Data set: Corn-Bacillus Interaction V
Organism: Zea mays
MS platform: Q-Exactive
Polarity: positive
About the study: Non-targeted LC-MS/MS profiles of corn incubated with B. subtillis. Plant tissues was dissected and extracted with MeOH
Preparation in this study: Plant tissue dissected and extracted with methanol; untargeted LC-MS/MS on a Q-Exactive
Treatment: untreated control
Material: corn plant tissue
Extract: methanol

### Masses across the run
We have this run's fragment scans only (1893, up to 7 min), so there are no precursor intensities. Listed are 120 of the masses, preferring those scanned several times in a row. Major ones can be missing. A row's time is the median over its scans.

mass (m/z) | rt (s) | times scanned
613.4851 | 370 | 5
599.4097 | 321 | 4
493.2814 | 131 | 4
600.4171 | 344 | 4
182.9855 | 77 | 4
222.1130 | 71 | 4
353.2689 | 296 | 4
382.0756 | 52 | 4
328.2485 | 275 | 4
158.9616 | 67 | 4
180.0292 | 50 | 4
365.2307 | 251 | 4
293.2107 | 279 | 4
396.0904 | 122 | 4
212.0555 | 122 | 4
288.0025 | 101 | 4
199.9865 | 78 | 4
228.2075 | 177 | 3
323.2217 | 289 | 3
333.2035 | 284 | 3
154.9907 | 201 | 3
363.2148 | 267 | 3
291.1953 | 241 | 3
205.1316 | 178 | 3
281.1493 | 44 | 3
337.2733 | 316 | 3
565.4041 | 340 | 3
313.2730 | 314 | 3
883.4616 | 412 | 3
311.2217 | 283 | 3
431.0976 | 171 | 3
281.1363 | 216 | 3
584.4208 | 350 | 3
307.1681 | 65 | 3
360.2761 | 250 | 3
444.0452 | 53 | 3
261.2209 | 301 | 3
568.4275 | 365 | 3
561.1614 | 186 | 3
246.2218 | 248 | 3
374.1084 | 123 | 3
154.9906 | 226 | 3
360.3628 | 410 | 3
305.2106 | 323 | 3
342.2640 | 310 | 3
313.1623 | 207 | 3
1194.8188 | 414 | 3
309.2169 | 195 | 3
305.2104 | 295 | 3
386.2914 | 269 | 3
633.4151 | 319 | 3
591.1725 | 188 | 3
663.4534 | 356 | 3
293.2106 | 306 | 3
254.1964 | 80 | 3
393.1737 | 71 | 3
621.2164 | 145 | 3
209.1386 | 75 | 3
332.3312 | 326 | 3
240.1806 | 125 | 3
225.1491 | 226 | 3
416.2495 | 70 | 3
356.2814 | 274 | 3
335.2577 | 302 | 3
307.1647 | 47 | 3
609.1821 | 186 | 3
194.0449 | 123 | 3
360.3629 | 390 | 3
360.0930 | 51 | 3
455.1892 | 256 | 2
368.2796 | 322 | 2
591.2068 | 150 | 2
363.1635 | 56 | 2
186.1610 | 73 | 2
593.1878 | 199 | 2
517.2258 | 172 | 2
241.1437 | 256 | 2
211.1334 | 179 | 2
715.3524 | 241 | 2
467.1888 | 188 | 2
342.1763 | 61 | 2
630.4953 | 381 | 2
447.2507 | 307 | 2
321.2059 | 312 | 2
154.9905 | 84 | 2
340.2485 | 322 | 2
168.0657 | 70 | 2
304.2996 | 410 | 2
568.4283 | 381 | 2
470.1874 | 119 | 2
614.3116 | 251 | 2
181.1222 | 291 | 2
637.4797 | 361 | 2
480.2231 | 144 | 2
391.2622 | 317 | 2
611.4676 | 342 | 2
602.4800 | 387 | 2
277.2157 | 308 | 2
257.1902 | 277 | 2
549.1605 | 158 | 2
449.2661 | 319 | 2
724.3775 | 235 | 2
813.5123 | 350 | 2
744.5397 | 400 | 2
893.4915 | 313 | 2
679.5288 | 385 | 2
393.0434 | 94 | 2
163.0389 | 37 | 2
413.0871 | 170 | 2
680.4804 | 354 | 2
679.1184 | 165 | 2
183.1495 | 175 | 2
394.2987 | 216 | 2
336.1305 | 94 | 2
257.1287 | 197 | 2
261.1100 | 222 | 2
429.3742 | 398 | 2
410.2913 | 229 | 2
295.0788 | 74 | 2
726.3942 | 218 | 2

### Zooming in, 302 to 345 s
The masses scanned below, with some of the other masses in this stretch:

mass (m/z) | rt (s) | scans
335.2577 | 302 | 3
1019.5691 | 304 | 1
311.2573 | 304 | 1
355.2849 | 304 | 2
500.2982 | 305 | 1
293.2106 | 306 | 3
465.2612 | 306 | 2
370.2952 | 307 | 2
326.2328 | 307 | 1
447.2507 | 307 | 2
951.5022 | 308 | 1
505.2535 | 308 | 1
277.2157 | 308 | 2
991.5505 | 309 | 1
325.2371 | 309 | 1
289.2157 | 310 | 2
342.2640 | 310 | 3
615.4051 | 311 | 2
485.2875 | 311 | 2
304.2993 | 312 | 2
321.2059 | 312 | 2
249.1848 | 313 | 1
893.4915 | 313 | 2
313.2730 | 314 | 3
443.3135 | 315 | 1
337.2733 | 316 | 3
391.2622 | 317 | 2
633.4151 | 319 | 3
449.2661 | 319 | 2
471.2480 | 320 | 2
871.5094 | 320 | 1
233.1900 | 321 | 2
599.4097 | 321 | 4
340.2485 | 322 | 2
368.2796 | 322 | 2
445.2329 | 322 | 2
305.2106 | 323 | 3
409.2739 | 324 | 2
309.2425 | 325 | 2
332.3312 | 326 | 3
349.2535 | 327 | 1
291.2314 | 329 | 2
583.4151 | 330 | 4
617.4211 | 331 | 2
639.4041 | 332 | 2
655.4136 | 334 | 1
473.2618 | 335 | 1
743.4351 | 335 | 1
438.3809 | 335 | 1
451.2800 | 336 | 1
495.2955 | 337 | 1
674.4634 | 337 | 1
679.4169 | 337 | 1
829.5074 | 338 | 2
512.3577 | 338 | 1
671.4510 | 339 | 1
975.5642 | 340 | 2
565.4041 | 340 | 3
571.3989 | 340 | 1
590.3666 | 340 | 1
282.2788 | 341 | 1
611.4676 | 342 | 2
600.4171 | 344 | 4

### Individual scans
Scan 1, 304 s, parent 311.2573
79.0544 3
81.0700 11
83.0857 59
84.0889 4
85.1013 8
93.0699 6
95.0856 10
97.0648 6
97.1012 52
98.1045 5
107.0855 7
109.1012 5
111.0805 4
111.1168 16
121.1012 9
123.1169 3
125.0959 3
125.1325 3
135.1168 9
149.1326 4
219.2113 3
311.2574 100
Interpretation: Composition C19H35O3+; not identified further.
Assigned peaks:
79.0544 = C6H7+
81.0700 = C6H9+
83.0857 = C6H11+
85.1013 = C6H13+
93.0699 = C7H9+
95.0856 = C7H11+
97.0648 = C6H9O+
97.1012 = C7H13+
107.0855 = C8H11+
109.1012 = C8H13+
111.0805 = C7H11O+
111.1168 = C8H15+
121.1012 = C9H13+
123.1169 = C9H15+
125.0959 = C8H13O+
125.1325 = C9H17+
135.1168 = C10H15+
149.1326 = C11H17+
219.2113 = C16H27+
311.2574 = C19H35O3+ precursor

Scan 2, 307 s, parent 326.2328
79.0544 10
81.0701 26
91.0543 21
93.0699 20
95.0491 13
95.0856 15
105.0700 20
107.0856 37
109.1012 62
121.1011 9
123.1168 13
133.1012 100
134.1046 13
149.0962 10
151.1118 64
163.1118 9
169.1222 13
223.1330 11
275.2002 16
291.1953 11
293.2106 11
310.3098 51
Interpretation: Ion C18H32NO4+, likely [M+NH4]+ of C18H28O4; structure open.
Assigned peaks:
79.0544 = C6H7+
81.0701 = C6H9+
91.0543 = C7H7+
93.0699 = C7H9+
95.0491 = C6H7O+
95.0856 = C7H11+
105.0700 = C8H9+
107.0856 = C8H11+
109.1012 = C8H13+
121.1011 = C9H13+
123.1168 = C9H15+
133.1012 = C10H13+
149.0962 = C10H13O+
151.1118 = C10H15O+
163.1118 = C11H15O+
169.1222 = C10H17O2+
223.1330 = C13H19O3+
291.1953 = C18H27O3+

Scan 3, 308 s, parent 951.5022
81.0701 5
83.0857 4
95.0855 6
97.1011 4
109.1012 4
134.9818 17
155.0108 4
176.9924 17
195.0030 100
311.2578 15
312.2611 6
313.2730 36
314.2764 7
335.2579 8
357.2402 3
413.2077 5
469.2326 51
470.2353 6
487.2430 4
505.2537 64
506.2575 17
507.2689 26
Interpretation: Small ions: 95.0855 C7H11+, 81.0701 C6H9+.

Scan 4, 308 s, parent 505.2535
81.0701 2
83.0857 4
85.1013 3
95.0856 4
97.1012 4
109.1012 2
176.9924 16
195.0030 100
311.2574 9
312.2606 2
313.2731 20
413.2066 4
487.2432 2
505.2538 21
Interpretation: Ion C22H43NaO9P+, likely [M+Na]+ of C22H43O9P; structure open.
Assigned peaks:
176.9924 = C3H7NaO5P+
195.0030 = C3H9NaO6P+
313.2731 = C19H37O3+
505.2538 = C22H43NaO9P+ precursor

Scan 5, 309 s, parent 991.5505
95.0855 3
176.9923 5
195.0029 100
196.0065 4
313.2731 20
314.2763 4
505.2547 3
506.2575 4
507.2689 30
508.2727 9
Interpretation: Composition C44H90NaO18P2+; not identified further.
Assigned peaks:
176.9923 = C3H7NaO5P+
195.0029 = C3H9NaO6P+
313.2731 = C19H37O3+

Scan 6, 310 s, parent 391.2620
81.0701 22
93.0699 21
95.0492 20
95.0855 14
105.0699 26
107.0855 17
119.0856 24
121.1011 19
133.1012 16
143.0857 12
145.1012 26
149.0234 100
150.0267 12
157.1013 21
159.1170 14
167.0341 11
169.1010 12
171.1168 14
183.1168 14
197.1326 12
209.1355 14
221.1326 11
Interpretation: Formula only (level 4): C19H38N2O4S, [M+H]+.
Assigned peaks:
81.0701 = C6H9+
93.0699 = C7H9+
95.0492 = C6H7O+
95.0855 = C7H11+
105.0699 = C8H9+
107.0855 = C8H11+
119.0856 = C9H11+
121.1011 = C9H13+
133.1012 = C10H13+
143.0857 = C11H11+
145.1012 = C11H13+
149.0234 = C8H5O3+
157.1013 = C12H13+
159.1170 = C12H15+
167.0341 = C8H7O4+
169.1010 = C13H13+
171.1168 = C13H15+
183.1168 = C14H15+
197.1326 = C15H17+
209.1355 = C13H21S+
221.1326 = C9H21N2O2S+

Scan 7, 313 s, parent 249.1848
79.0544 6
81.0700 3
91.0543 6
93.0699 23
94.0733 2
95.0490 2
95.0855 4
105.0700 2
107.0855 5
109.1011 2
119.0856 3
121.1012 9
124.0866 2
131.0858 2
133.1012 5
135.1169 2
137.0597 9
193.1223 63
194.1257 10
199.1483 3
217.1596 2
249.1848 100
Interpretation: Ion C16H25O2+, likely [M+H]+ of C16H24O2; structure open.
Assigned peaks:
79.0544 = C6H7+
81.0700 = C6H9+
91.0543 = C7H7+
93.0699 = C7H9+
95.0855 = C7H11+
107.0855 = C8H11+
119.0856 = C9H11+
121.1012 = C9H13+
133.1012 = C10H13+
137.0597 = C8H9O2+
193.1223 = C12H17O2+
199.1483 = C15H19+
249.1848 = C16H25O2+ precursor

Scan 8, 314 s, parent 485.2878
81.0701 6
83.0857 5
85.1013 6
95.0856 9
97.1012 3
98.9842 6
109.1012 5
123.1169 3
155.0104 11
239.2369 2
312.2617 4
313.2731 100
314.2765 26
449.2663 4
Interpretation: [M+H]+ of LPG 16:0, C22H45O9P; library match, given at the level the spectrum supports.
Assigned peaks:
109.1012 = C8H13+
155.0104 = C3H8O5P+
239.2369 = C16H31O+
313.2731 = C19H37O3+
449.2663 = C22H42O7P+

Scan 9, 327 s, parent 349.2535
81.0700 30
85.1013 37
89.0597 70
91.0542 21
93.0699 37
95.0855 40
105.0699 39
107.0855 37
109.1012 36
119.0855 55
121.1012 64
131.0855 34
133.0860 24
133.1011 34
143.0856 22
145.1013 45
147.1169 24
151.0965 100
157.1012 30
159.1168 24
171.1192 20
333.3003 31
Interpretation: Ion formula probably C25H33O+. A better scan would help confirm this.
Candidates, with the chance of each:
7% CC(C=O)=CC=CC=C(C)C=CC=C(C)C=CC1C(C)=CC(O)CC1(C)C as [M+H-H2O]+
3% CC(C=O)=CC=CC=C(C)C=CC=C(C)C=CC1C(C)=CC=CC1(C)C as [M+H]+ (in silico)
90% something else
Assigned peaks:
81.0700 = C6H9+
85.1013 = C6H13+
91.0542 = C7H7+
93.0699 = C7H9+
95.0855 = C7H11+
105.0699 = C8H9+
107.0855 = C8H11+
109.1012 = C8H13+
119.0855 = C9H11+
121.1012 = C9H13+
131.0855 = C10H11+
133.1011 = C10H13+
143.0856 = C11H11+
145.1013 = C11H13+
147.1169 = C11H15+
157.1012 = C12H13+
159.1168 = C12H15+

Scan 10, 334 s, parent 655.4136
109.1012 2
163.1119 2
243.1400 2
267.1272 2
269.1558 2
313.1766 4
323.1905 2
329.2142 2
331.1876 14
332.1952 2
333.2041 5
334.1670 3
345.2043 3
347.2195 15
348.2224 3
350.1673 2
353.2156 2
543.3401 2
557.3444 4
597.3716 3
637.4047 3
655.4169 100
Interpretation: Losses from the precursor: H2O to 637.4047. Small ions: 163.1119 C11H15O+, 109.1012 C8H13+.

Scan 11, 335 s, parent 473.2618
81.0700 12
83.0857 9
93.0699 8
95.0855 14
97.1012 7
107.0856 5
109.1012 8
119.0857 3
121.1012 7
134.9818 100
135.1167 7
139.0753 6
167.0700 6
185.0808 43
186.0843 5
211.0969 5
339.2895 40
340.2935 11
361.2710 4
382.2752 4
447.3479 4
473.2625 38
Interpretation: Tentatively CCCCCCCCC=CCCCCCCCC(=O)OCC(O)COP(=O)(O)OC or a related isomer (C22H43O7P, [M+Na]+).
Candidates for C22H43O7P [M+Na]+, with the chance of each:
36% CCCCCCCCC=CCCCCCCCC(=O)OCC(O)COP(=O)(O)OC
16% CCCCCCCCC=CCCCCCCCC(=O)OC(CO)COP(=O)(O)OC
48% something else
Assigned peaks:
81.0700 = C6H9+
83.0857 = C6H11+
93.0699 = C7H9+
95.0855 = C7H11+
97.1012 = C7H13+
107.0856 = C8H11+
109.1012 = C8H13+
121.1012 = C9H13+
134.9818 = CH5NaO4P+
135.1167 = C10H15+
139.0753 = C8H11O2+
167.0700 = C9H11O3+
185.0808 = C9H13O4+
211.0969 = C11H15O4+
339.2895 = C21H39O3+
361.2710 = C21H38NaO3+
473.2625 = C22H43NaO7P+ precursor

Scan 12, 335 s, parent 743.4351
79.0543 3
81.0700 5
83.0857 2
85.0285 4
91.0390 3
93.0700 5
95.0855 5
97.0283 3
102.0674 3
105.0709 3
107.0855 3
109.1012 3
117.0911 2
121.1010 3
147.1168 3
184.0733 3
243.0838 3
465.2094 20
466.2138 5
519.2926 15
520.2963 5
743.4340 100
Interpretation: Small ions: 147.1168 C11H15+, 121.1010 C9H13+, 117.0911 C6H13O2+, 109.1012 C8H13+, 107.0855 C8H11+, 95.0855 C7H11+, 93.0700 C7H9+, 91.0390 C3H7O3+, 85.0285 C4H5O2+, 83.0857 C6H11+, 81.0700 C6H9+, 79.0543 C6H7+.

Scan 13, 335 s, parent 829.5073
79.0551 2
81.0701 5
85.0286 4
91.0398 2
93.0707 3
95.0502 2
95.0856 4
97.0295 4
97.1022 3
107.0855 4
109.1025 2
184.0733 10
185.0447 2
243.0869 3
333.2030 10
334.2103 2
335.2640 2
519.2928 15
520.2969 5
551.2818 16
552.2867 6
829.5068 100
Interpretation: Small ions: 107.0855 C8H11+, 95.0856 C7H11+, 93.0707 C7H9+, 91.0398 C3H7O3+, 85.0286 C4H5O2+, 81.0701 C6H9+, 79.0551 C6H7+.

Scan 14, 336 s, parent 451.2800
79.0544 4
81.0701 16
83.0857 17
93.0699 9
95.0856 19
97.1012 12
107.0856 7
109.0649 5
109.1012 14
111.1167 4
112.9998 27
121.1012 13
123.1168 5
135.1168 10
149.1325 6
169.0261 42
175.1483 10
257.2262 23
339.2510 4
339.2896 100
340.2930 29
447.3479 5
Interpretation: Comes out with scan 11, and the two masses fit one molecule, C22H43O7P, as [M+Na]+ there and [M+H]+ here. Tentatively CCCCCCCCC=CCCCCCCCC(=O)OCC(O)COP(=O)(O)OC or a related isomer (C22H43O7P, [M+H]+).
Assigned peaks:
79.0544 = C6H7+
81.0701 = C6H9+
83.0857 = C6H11+
93.0699 = C7H9+
95.0856 = C7H11+
97.1012 = C7H13+
107.0856 = C8H11+
109.0649 = C7H9O+
109.1012 = C8H13+
111.1167 = C8H15+
112.9998 = CH6O4P+
121.1012 = C9H13+
123.1168 = C9H15+
135.1168 = C10H15+
149.1325 = C11H17+
169.0261 = C4H10O5P+
175.1483 = C13H19+
257.2262 = C19H29+
339.2896 = C21H39O3+

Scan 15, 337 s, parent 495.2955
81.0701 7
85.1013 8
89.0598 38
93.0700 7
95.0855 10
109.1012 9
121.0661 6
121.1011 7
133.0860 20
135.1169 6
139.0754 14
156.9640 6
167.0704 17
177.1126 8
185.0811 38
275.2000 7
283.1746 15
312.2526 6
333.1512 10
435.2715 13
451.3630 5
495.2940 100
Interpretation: Ion formula probably C25H44NaO8+. A better scan would help confirm this.
Assigned peaks:
81.0701 = C6H9+
85.1013 = C6H13+
89.0598 = C4H9O2+
93.0700 = C7H9+
95.0855 = C7H11+
109.1012 = C8H13+
121.1011 = C9H13+
133.0860 = C6H13O3+
135.1169 = C10H15+
139.0754 = C8H11O2+
167.0704 = C9H11O3+
177.1126 = C8H17O4+
185.0811 = C9H13O4+
275.2000 = C18H27O2+
283.1746 = C12H27O7+
333.1512 = C13H26NaO8+
435.2715 = C23H40NaO6+
495.2940 = C25H44NaO8+ precursor

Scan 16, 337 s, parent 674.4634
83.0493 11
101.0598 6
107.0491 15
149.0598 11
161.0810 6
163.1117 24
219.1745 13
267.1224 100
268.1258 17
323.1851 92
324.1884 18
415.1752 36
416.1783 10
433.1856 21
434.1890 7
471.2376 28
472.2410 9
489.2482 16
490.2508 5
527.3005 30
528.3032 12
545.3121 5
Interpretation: [M+NH4]+ of C39H60O8, probably CC(C)(C)c1cc(CCC(=O)OCC(CO)(CO)COC(=O)CCc2cc(C(C)(C)C)c(O)c(C(C)(C)C)c2)cc(C(C)(C)C)c1O.
Candidates for C39H60O8 [M+NH4]+, with the chance of each:
76% CC(C)(C)c1cc(CCC(=O)OCC(CO)(CO)COC(=O)CCc2cc(C(C)(C)C)c(O)c(C(C)(C)C)c2)cc(C(C)(C)C)c1O
24% something else
Assigned peaks:
83.0493 = C5H7O+
101.0598 = C5H9O2+
107.0491 = C7H7O+ hydroxybenzyl
149.0598 = C9H9O2+
161.0810 = C7H13O4+
163.1117 = C11H15O+
219.1745 = C15H23O+ from *Cc1cc(C(C)(C)C)c(O)c(C(C)(C)C)c1
267.1224 = C14H19O5+
323.1851 = C18H27O5+
433.1856 = C23H29O8+
489.2482 = C27H37O8+
545.3121 = C31H45O8+

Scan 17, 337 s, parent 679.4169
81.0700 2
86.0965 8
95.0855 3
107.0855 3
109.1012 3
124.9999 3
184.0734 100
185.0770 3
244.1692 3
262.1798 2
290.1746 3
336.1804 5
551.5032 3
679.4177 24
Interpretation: Elutes with scan 16, and together they fit one molecule, C39H60O8, as [M+NH4]+ there and [M+Na]+ here. Without that clue: Small ions: 86.0965 C5H12N+. Formula candidates: C36H59N2O10+ 0.15.

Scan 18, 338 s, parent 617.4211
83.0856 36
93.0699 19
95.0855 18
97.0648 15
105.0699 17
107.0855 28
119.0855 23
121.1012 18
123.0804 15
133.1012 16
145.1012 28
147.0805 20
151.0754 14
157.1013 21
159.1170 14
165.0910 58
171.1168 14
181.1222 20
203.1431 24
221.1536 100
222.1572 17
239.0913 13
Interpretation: Ion C40H57O5+, likely [M+H]+ of C40H56O5; structure open.
Assigned peaks:
83.0856 = C6H11+
93.0699 = C7H9+
95.0855 = C7H11+
97.0648 = C6H9O+
105.0699 = C8H9+
107.0855 = C8H11+
119.0855 = C9H11+
121.1012 = C9H13+
123.0804 = C8H11O+
133.1012 = C10H13+
145.1012 = C11H13+
147.0805 = C10H11O+
151.0754 = C9H11O2+
157.1013 = C12H13+
159.1170 = C12H15+
165.0910 = C10H13O2+
171.1168 = C13H15+
181.1222 = C11H17O2+
203.1431 = C14H19O+
221.1536 = C14H21O2+
239.0913 = C12H15O5+

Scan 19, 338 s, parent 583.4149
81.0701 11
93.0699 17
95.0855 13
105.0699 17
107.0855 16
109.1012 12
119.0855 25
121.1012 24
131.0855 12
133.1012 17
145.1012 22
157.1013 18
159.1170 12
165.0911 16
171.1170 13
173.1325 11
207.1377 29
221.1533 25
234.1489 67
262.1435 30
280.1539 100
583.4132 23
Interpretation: Composition C40H55O3+; not identified further. Another ion of the same compound would help confirm this.
Assigned peaks:
81.0701 = C6H9+
93.0699 = C7H9+
95.0855 = C7H11+
105.0699 = C8H9+
107.0855 = C8H11+
109.1012 = C8H13+
119.0855 = C9H11+
121.1012 = C9H13+
131.0855 = C10H11+
133.1012 = C10H13+
145.1012 = C11H13+
157.1013 = C12H13+
159.1170 = C12H15+
165.0911 = C10H13O2+
171.1170 = C13H15+
173.1325 = C13H17+
207.1377 = C13H19O2+
221.1533 = C14H21O2+
583.4132 = C40H55O3+ precursor

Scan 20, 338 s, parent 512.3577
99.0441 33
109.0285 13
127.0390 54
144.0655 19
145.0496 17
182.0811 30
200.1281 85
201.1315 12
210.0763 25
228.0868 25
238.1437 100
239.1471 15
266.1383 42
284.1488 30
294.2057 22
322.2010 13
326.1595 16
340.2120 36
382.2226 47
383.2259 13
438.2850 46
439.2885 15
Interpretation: Ion formula probably C28H50NO7+.
Assigned peaks:
99.0441 = C5H7O2+
109.0285 = C6H5O2+
127.0390 = C6H7O3+
144.0655 = C6H10NO3+
145.0496 = C6H9O4+
182.0811 = C9H12NO3+
200.1281 = C10H18NO3+
210.0763 = C10H12NO4+
228.0868 = C10H14NO5+
238.1437 = C13H20NO3+
266.1383 = C14H20NO4+
284.1488 = C14H22NO5+
294.2057 = C17H28NO3+
322.2010 = C18H28NO4+
326.1595 = C16H24NO6+
340.2120 = C18H30NO5+
382.2226 = C20H32NO6+
438.2850 = C24H40NO6+

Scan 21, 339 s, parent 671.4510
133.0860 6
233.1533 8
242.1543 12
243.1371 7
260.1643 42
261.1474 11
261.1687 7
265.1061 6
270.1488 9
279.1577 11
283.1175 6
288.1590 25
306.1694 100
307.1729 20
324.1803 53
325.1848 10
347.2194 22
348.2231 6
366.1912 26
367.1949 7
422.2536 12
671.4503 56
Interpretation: Small ions: 133.0860 C6H13O3+.

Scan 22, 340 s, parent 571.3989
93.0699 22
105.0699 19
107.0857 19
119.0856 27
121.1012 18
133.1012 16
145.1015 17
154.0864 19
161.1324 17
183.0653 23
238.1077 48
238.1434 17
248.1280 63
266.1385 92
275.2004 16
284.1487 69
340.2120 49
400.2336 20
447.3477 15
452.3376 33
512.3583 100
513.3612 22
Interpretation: Ion formula probably C30H55N2O8+. A better scan would help confirm this.
Assigned peaks:
93.0699 = C7H9+
105.0699 = C8H9+
107.0857 = C8H11+
119.0856 = C9H11+
121.1012 = C9H13+
133.1012 = C10H13+
145.1015 = C11H13+
154.0864 = C8H12NO2+
161.1324 = C12H17+
183.0653 = C9H11O4+
238.1077 = C12H16NO4+
238.1434 = C13H20NO3+
248.1280 = C14H18NO3+
266.1385 = C14H20NO4+
275.2004 = C18H27O2+
284.1487 = C14H22NO5+
340.2120 = C18H30NO5+
400.2336 = C20H34NO7+
447.3477 = C28H47O4+
452.3376 = C26H46NO5+
512.3583 = C28H50NO7+

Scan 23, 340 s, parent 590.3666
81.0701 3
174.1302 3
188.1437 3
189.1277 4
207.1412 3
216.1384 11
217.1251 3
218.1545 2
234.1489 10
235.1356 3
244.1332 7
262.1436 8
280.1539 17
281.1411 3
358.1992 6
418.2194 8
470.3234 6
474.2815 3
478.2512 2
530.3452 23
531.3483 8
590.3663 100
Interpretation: Losses from the precursor: C2H4O2 to 530.3452. Small ions: 81.0701 C6H9+.

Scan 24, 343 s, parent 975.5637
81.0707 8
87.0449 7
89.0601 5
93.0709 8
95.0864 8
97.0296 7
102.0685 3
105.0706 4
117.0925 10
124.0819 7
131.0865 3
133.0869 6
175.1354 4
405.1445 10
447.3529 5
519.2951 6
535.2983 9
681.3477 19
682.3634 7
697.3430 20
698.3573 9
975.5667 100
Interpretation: Small ions: 105.0706 C8H9+, 95.0864 C7H11+, 89.0601 C4H9O2+, 87.0449 C4H7O2+, 81.0707 C6H9+.

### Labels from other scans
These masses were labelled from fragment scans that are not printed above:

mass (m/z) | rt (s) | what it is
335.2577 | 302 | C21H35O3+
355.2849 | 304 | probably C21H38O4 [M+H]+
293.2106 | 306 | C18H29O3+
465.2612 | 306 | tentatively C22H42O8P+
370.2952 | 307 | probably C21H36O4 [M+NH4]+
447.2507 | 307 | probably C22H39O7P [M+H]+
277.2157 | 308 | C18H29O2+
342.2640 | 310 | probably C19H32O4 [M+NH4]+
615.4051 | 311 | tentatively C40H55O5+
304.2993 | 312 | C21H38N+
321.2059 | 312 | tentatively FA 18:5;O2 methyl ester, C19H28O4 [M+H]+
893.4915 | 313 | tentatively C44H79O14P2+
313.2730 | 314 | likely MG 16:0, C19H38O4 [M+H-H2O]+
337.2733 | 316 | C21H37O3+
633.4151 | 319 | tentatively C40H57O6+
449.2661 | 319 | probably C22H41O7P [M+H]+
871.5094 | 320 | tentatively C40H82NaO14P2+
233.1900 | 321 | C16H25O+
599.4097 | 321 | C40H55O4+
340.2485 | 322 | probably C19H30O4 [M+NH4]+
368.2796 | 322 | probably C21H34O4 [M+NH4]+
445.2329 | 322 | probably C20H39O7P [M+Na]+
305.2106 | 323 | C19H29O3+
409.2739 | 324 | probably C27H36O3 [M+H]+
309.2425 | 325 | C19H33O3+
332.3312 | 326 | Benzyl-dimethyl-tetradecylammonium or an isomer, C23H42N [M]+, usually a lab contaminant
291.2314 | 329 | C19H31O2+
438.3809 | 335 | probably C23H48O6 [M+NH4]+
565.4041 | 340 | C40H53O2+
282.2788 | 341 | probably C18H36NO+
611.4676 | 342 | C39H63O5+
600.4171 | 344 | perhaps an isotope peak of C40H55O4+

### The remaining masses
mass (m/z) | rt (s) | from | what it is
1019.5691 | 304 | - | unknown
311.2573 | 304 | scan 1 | C19H35O3+
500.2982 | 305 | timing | probably [M+NH4]+ of the molecule that gives 505.2535 (C22H43O9P)
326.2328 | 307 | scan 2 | probably C18H28O4 [M+NH4]+
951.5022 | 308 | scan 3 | unknown
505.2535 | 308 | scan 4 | probably C22H43O9P [M+Na]+
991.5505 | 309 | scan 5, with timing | probably [2M+Na]+ of the molecule that gives 485.2875 (putatively LPG 16:0)
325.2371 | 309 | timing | probably [M+H]+ of the molecule that gives 342.2640 (C19H32O4)
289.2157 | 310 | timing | probably [M+H-2H2O]+ of the molecule that gives 342.2640 (C19H32O4)
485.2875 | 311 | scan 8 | putatively LPG 16:0, C22H45O9P [M+H]+
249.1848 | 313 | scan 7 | probably C16H24O2 [M+H]+
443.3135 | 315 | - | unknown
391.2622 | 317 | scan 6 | probably C19H38N2O4S [M+H]+
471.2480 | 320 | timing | probably [M+Na]+ of the molecule that gives 449.2661 (C22H41O7P)
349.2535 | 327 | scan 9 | tentatively C25H33O+
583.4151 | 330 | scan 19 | probably C40H55O3+
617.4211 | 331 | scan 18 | probably C40H56O5 [M+H]+
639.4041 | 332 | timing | probably [M+Na]+ of the molecule that gives 617.4211 (C40H56O5)
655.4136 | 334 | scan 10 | unknown
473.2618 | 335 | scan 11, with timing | probably [M+Na]+ of the molecule that gives 451.2800 (tentatively CCCCCCCCC=CCCCCCCCC(=O)OCC(O)COP(=O)(O)OC or an isomer)
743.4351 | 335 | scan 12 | unknown
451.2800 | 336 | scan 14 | tentatively CCCCCCCCC=CCCCCCCCC(=O)OCC(O)COP(=O)(O)OC or an isomer, C22H43O7P [M+H]+
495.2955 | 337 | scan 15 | tentatively C25H44NaO8+
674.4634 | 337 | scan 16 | likely CC(C)(C)c1cc(CCC(=O)OCC(CO)(CO)COC(=O)CCc2cc(C(C)(C)C)c(O)c(C(C)(C)C)c2)cc(C(C)(C)C)c1O, C39H60O8 [M+NH4]+, usually a lab contaminant
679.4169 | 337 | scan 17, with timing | probably [M+Na]+ of the molecule that gives 674.4634 (C39H60O8), usually a lab contaminant
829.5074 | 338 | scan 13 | unknown
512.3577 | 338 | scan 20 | tentatively C28H50NO7+
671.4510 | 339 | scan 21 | unknown
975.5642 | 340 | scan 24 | unknown
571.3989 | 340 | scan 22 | tentatively C30H55N2O8+
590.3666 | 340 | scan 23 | unknown

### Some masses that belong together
- At 308 s, 2 masses probably come from one molecule, C22H43O9P: 505.2535 [M+Na]+ and 500.2982 [M+NH4]+.
- At 310 s, 3 masses probably come from one molecule, C19H32O4: 342.2640 [M+NH4]+, 325.2371 [M+H]+ and 289.2157 [M+H-2H2O]+.
- At 311 s, 2 masses probably come from one molecule, putatively LPG 16:0 (C22H45O9P): 485.2875 [M+H]+ and 991.5505 [2M+Na]+.
- At 319 s, 2 masses probably come from one molecule, C22H41O7P: 449.2661 [M+H]+ and 471.2480 [M+Na]+.
- At 331 s, 2 masses probably come from one molecule, C40H56O5: 617.4211 [M+H]+ and 639.4041 [M+Na]+.
- At 336 s, 2 masses probably come from one molecule, tentatively CCCCCCCCC=CCCCCCCCC(=O)OCC(O)COP(=O)(O)OC or an isomer (C22H43O7P): 451.2800 [M+H]+ and 473.2618 [M+Na]+.
- At 337 s, 2 masses probably come from one molecule, likely CC(C)(C)c1cc(CCC(=O)OCC(CO)(CO)COC(=O)CCc2cc(C(C)(C)C)c(O)c(C(C)(C)C)c2)cc(C(C)(C)C)c1O (C39H60O8), usually a lab contaminant: 674.4634 [M+NH4]+ and 679.4169 [M+Na]+.